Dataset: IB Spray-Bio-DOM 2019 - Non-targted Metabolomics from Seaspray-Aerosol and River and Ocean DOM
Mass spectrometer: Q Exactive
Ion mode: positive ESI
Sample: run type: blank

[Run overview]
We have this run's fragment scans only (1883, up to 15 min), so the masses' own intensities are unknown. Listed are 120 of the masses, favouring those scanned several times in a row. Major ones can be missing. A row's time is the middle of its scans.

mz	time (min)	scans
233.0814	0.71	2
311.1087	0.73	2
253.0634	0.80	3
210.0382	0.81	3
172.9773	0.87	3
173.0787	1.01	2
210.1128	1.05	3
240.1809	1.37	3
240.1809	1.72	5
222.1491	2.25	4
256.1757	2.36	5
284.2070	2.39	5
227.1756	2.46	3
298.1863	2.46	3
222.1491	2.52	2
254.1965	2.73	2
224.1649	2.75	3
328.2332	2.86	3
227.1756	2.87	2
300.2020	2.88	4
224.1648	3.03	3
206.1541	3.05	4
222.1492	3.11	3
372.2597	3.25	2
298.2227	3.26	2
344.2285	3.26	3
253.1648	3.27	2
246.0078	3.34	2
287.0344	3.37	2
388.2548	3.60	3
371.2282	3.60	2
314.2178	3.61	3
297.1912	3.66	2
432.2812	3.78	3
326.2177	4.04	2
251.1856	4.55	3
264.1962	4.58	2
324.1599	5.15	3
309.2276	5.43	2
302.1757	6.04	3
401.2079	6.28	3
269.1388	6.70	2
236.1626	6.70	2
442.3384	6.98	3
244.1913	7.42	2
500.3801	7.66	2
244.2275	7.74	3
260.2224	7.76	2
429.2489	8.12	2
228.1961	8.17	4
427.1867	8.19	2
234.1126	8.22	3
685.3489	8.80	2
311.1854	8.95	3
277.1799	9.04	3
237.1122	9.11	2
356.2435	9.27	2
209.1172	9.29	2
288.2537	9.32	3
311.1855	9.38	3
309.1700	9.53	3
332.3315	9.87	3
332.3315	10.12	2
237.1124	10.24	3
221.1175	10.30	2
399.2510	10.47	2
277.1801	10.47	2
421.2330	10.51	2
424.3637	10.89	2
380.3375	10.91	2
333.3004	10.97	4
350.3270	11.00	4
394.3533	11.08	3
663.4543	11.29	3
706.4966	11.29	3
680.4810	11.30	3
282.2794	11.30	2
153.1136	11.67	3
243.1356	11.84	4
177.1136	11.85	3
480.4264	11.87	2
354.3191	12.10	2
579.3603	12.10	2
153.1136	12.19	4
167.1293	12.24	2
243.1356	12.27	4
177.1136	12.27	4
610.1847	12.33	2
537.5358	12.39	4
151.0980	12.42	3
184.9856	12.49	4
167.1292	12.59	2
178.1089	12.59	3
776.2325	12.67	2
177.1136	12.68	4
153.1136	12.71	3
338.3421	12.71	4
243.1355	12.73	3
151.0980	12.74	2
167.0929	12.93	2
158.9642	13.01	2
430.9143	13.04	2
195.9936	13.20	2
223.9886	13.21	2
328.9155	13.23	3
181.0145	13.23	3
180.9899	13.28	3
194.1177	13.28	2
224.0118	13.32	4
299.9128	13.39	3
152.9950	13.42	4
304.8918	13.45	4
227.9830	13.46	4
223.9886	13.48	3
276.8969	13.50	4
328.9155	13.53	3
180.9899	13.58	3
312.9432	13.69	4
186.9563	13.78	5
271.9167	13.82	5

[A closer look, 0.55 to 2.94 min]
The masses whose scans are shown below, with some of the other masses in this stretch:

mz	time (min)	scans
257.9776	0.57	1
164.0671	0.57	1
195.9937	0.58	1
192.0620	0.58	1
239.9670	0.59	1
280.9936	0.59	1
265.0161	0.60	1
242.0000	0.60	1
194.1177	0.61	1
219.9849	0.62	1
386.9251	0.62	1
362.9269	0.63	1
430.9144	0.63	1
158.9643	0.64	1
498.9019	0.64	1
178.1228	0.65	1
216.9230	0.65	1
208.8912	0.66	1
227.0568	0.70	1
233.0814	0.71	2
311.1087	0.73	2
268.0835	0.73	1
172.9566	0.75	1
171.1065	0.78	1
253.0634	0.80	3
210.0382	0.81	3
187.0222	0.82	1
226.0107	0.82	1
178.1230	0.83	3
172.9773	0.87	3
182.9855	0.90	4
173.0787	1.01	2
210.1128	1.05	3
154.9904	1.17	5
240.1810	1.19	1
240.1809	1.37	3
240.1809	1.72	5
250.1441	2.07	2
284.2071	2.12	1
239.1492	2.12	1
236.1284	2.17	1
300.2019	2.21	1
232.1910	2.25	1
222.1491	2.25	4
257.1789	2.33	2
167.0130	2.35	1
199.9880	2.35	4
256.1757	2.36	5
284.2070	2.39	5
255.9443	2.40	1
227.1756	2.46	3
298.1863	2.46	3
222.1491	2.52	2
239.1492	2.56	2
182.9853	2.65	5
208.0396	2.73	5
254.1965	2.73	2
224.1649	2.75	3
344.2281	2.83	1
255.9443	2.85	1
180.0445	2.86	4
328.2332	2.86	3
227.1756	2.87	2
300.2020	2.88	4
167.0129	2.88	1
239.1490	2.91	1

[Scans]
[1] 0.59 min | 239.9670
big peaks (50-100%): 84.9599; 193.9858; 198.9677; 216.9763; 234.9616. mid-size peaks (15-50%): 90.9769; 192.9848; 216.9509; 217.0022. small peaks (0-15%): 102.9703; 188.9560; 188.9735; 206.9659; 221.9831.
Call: Likely inorganic or metal-containing ion.

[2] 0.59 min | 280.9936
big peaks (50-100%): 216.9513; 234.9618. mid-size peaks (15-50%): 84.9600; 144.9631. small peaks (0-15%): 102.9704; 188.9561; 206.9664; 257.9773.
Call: Likely inorganic or metal-containing ion.

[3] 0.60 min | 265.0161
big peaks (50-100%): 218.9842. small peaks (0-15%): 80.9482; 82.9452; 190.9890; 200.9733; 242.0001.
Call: Likely metal adduct ion.

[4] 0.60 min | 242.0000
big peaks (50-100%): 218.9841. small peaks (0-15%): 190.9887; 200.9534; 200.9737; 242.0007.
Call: Likely inorganic or metal-containing ion.

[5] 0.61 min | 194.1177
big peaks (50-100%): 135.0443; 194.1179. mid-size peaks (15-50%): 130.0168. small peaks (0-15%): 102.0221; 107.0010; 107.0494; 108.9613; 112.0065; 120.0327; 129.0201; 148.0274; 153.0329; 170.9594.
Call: Ion formula probably C11H16NO2+.

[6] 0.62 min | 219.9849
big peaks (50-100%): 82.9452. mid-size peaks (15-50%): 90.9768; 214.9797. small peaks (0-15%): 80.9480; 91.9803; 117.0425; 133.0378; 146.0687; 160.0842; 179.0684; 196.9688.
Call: Likely inorganic or metal-containing ion.

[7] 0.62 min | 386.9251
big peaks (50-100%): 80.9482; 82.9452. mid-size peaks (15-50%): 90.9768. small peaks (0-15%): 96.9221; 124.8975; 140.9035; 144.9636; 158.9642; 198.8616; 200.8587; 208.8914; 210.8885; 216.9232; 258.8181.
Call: Likely inorganic or metal-containing ion.

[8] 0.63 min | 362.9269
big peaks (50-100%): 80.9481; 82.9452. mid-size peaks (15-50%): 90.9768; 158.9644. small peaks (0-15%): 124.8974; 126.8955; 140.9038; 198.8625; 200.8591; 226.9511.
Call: Likely salt cluster ion.

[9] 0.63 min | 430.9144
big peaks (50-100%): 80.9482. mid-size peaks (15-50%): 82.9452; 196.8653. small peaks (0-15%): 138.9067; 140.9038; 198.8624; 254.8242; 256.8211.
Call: Likely salt cluster ion.

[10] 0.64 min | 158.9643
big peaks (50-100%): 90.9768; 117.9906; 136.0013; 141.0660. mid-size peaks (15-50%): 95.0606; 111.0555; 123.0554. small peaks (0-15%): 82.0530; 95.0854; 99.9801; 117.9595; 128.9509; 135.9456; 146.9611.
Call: Likely salt cluster ion. A better scan would help confirm this.

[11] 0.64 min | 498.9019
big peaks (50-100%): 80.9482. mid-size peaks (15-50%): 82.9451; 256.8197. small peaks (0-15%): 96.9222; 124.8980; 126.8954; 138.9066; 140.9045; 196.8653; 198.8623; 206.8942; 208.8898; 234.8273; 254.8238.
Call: Likely salt cluster ion.

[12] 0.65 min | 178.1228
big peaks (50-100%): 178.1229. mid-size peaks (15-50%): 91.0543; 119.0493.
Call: The ion is C11H16NO+.
Assigned peaks: 91.0543: C7H7+ (C4H9NO lost); 119.0493: C8H7O+ (C3H9N lost); 178.1229: C11H16NO+ (precursor)
Candidates for C11H16NO [M]+, with the chance of each: 28% trimethyl(phenacyl)azanium, C[N+](C)(C)CC(=O)c1ccccc1; 18% (2-formylphenyl)methyl-trimethylazanium, C[N+](C)(C)Cc1ccccc1C=O; 13% [(E)-2-(4-hydroxyphenyl)ethenyl]-trimethylazanium, C[N+](C)(C)C=Cc1ccc(O)cc1; 5% trimethyl-(4-methylbenzoyl)azanium, Cc1ccc(C(=O)[N+](C)(C)C)cc1; 36% not listed

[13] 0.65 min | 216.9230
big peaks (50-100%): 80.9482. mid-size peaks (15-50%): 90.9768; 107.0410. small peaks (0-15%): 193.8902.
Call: Probably not a sample metabolite as such: salt cluster ion, C2O2ClF3Na3+.

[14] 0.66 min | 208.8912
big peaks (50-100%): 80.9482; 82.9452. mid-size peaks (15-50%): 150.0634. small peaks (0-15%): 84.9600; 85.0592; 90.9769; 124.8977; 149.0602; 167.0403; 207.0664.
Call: Likely inorganic or metal-containing ion.

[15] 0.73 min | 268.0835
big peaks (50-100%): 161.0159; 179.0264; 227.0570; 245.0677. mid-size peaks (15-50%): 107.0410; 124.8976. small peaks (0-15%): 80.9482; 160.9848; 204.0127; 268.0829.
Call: Probably not a sample metabolite as such: calcium adduct ion, CaC9H19NO4Na+.

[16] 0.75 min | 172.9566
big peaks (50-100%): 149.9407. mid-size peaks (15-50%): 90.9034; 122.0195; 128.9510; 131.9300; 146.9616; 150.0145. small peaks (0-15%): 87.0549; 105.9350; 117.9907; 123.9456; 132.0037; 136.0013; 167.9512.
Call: Likely inorganic or metal-containing ion.

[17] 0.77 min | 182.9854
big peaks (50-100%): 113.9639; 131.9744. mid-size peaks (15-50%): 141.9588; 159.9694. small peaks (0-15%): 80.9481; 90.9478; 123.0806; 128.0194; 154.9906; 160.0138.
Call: Probably not a sample metabolite as such: iron adduct ion, FeC5H7N2O2+. A better scan would help confirm this.

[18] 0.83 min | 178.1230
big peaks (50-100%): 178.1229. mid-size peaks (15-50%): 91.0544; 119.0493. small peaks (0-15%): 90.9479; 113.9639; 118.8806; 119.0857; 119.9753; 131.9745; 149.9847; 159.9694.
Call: The ion is C11H16NO+. A better scan would help confirm this.
Assigned peaks: 91.0544: C7H7+ (C4H9NO lost); 119.0493: C8H7O+ (C3H9N lost); 119.0857: C9H11+ (C2H5NO lost); 178.1229: C11H16NO+ (precursor)

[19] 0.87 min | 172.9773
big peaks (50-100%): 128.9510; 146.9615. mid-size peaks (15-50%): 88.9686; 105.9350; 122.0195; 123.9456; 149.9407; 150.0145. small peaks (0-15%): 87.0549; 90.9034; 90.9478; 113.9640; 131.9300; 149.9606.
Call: Likely inorganic or metal-containing ion.

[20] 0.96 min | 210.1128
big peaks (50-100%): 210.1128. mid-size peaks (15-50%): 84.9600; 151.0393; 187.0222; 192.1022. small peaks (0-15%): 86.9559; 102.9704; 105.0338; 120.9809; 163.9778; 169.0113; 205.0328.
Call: Ion formula probably C11H16NO3+.

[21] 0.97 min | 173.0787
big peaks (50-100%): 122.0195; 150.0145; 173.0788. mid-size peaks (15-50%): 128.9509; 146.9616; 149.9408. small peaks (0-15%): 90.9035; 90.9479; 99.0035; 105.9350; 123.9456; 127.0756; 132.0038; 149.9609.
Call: Ion formula probably C6H14NaO4+. A better scan would help confirm this. Some main peaks are unassigned, so the spectrum may be mixed.

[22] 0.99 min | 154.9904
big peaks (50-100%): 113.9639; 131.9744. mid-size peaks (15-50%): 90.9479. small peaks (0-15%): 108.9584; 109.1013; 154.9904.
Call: Probably not a sample metabolite as such: iron adduct ion, FeC4H7N2O+.

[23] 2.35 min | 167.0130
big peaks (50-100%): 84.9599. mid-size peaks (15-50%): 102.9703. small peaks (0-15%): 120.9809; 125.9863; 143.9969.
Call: Likely inorganic or metal-containing ion.

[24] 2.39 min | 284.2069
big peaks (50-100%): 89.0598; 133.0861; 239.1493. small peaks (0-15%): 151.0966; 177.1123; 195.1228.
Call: Tentatively 3,6,9,12,15-Pentaoxaheptadecan-1-ol, CCOCCOCCOCCOCCOCCO (C12H26O6, [M+NH4]+).
Assigned peaks: 89.0598: C4H9O2+; 133.0861: C6H13O3+; 151.0966: C6H15O4+; 195.1228: C8H19O5+ (C4H11NO lost); 239.1493: C10H23O6+ (C2H7N lost)
Candidates for C12H26O6 [M+NH4]+, with the chance of each: 55% 3,6,9,12,15-Pentaoxaheptadecan-1-ol, CCOCCOCCOCCOCCOCCO; 45% not listed

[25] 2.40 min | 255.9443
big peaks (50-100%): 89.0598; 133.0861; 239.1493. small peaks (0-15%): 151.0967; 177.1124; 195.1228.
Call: Likely inorganic or metal-containing ion. A better scan would help confirm this.

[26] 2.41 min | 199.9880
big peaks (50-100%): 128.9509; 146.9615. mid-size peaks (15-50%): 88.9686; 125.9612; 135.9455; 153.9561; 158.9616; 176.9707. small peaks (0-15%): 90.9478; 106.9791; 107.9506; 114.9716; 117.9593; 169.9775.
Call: Likely inorganic or metal-containing ion.

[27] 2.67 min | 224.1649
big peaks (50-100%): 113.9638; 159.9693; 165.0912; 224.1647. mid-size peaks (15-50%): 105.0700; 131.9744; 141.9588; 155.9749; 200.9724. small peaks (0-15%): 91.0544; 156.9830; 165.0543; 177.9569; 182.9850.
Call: Ion formula probably C13H22NO2+. Another ion of the same compound would help confirm this.

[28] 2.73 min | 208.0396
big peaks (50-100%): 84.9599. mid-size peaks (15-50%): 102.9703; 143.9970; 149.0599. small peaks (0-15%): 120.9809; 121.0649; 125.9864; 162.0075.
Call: Probably not a sample metabolite as such: calcium adduct ion, CaC7H10N3O2+.

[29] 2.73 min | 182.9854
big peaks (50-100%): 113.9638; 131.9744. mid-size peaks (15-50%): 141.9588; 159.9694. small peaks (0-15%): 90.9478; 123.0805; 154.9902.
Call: Likely inorganic or metal-containing ion. A better scan would help confirm this.

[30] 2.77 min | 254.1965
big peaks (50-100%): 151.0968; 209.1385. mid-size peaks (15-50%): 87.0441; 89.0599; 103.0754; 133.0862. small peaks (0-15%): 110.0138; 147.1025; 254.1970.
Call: Ion formula probably C11H28NO5+. Likely class: Organooxygen compounds.
Assigned peaks: 87.0441: C4H7O2+; 89.0599: C4H9O2+; 103.0754: C5H11O2+; 133.0862: C6H13O3+; 151.0968: C6H15O4+; 209.1385: C9H21O5+ (C2H7N lost); 254.1970: C11H28NO5+ (precursor)

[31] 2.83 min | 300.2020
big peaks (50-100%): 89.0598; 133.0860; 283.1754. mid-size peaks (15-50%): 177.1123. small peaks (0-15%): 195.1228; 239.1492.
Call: [M+NH4]+ of C12H26O7, probably Hexaethylene glycol, OCCOCCOCCOCCOCCOCCO. Likely class: Organooxygen compounds.
Assigned peaks: 89.0598: C4H9O2+ (*CCOCCO); 133.0860: C6H13O3+ (*CCOCCOCCO); 283.1754: C12H27O7+ (NH3 lost)
Candidates for C12H26O7 [M+NH4]+, with the chance of each: 77% Hexaethylene glycol, OCCOCCOCCOCCOCCOCCO; 23% not listed

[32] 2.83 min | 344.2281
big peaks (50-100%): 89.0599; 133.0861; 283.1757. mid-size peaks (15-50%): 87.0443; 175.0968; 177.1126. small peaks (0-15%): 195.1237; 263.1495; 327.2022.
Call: [M+NH4]+ of C14H30O8, probably heptaethylene glycol, OCCOCCOCCOCCOCCOCCOCCO.
Assigned peaks: 87.0443: C4H7O2+; 89.0599: C4H9O2+ (*CCOCCO); 133.0861: C6H13O3+ (*CCOCCOCCO); 175.0968: C8H15O4+; 177.1126: C8H17O4+ (*CCOCCOCCOCCO); 195.1237: C8H19O5+ (*OCCOCCOCCOCCO); 263.1495: C12H23O6+; 283.1757: C12H27O7+ (*OCCOCCOCCOCCOCCOCCO); 327.2022: C14H31O8+ (NH3 lost)
Candidates for C14H30O8 [M+NH4]+, with the chance of each: 79% heptaethylene glycol, OCCOCCOCCOCCOCCOCCOCCO; 21% not listed

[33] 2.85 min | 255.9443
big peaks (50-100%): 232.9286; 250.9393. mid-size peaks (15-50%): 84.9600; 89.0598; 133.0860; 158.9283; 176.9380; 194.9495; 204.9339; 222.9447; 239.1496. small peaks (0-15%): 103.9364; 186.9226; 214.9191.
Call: Likely inorganic or metal-containing ion.

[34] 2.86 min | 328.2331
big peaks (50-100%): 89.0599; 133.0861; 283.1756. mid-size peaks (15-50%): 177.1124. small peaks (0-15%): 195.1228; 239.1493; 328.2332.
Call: Tentatively CCOCCOCCOCCOCCOCCOCCO (C14H30O7, [M+NH4]+). Likely class: Organooxygen compounds.
Assigned peaks: 89.0599: C4H9O2+; 133.0861: C6H13O3+; 177.1124: C8H17O4+; 195.1228: C8H19O5+; 239.1493: C10H23O6+ (C4H11NO lost); 283.1756: C12H27O7+ (C2H7N lost); 328.2332: C14H34NO7+ (precursor)
Candidates for C14H30O7 [M+NH4]+, with the chance of each: 63% CCOCCOCCOCCOCCOCCOCCO; 37% not listed

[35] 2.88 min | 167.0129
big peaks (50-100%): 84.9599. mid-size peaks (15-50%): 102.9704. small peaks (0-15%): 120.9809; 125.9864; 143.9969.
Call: Likely inorganic or metal-containing ion.

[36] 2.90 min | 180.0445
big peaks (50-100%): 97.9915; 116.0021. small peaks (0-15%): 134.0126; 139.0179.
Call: Probably not a sample metabolite as such: calcium adduct ion, CaC6H10N3O+.

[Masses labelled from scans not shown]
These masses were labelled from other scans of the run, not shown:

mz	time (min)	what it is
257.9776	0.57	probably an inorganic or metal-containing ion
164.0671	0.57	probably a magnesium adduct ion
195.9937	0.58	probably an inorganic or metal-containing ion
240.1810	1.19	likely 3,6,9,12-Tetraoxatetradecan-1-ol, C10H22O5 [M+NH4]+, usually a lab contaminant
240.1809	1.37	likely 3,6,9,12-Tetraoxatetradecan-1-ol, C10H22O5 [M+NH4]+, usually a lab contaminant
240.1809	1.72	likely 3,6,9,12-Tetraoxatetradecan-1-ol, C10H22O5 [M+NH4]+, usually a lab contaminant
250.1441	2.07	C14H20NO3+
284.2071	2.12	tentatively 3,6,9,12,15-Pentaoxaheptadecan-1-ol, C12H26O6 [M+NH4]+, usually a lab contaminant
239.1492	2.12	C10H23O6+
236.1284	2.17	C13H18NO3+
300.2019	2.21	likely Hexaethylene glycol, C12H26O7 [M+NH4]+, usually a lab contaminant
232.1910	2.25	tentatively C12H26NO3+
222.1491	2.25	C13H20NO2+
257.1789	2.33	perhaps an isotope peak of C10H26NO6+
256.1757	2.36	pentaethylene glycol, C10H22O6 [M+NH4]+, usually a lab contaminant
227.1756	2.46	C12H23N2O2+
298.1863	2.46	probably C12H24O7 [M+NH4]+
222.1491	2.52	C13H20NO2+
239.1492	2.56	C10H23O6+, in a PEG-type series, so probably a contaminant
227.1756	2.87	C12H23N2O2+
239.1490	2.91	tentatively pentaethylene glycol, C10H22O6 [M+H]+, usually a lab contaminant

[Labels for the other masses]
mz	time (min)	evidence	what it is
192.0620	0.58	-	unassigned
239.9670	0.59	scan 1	probably an inorganic or metal-containing ion
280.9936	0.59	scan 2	probably an inorganic or metal-containing ion
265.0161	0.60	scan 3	probably a metal adduct ion
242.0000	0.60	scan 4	probably an inorganic or metal-containing ion
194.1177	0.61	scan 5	tentatively C11H16NO2+
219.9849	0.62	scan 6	probably an inorganic or metal-containing ion
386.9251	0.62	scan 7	probably an inorganic or metal-containing ion
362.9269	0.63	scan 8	probably a salt cluster ion
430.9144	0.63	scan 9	probably a salt cluster ion
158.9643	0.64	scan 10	probably a salt cluster ion
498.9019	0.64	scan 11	probably a salt cluster ion
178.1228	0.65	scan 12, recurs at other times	C11H16NO+ (perhaps background, or a peak's tail)
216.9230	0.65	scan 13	probably a salt cluster ion
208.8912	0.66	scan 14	probably an inorganic or metal-containing ion
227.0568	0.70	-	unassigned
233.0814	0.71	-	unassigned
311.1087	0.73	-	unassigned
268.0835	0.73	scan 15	probably a calcium adduct ion
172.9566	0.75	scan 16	probably an inorganic or metal-containing ion
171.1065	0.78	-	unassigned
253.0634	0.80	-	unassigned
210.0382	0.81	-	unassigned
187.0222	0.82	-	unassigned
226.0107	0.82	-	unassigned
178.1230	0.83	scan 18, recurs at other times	probably C11H16NO+ (perhaps background, or a peak's tail)
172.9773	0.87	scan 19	probably an inorganic or metal-containing ion
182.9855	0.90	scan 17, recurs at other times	probably an iron adduct ion (perhaps background, or a peak's tail)
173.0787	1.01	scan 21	tentatively C6H14NaO4+ (the spectrum may be mixed)
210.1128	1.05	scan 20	tentatively C11H16NO3+
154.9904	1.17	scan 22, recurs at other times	probably an iron adduct ion (perhaps background, or a peak's tail)
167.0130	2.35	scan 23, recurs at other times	probably an inorganic or metal-containing ion (perhaps background, or a peak's tail)
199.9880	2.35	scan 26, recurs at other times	probably an inorganic or metal-containing ion (perhaps background, or a peak's tail)
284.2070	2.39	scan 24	tentatively 3,6,9,12,15-Pentaoxaheptadecan-1-ol, C12H26O6 [M+NH4]+, usually a lab contaminant
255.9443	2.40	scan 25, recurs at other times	probably an inorganic or metal-containing ion (perhaps background, or a peak's tail)
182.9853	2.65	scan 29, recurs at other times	probably an inorganic or metal-containing ion (perhaps background, or a peak's tail)
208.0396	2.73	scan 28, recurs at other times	probably a calcium adduct ion (perhaps background, or a peak's tail)
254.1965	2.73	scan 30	tentatively C11H28NO5+
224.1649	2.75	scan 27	tentatively C13H22NO2+
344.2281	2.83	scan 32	likely heptaethylene glycol, C14H30O8 [M+NH4]+, usually a lab contaminant
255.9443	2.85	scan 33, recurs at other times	probably an inorganic or metal-containing ion (perhaps background, or a peak's tail)
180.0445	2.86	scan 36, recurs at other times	probably a calcium adduct ion (perhaps background, or a peak's tail)
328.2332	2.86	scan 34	tentatively CCOCCOCCOCCOCCOCCOCCO, C14H30O7 [M+NH4]+, usually a lab contaminant
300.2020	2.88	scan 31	likely Hexaethylene glycol, C12H26O7 [M+NH4]+, usually a lab contaminant
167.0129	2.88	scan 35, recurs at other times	probably an inorganic or metal-containing ion (perhaps background, or a peak's tail)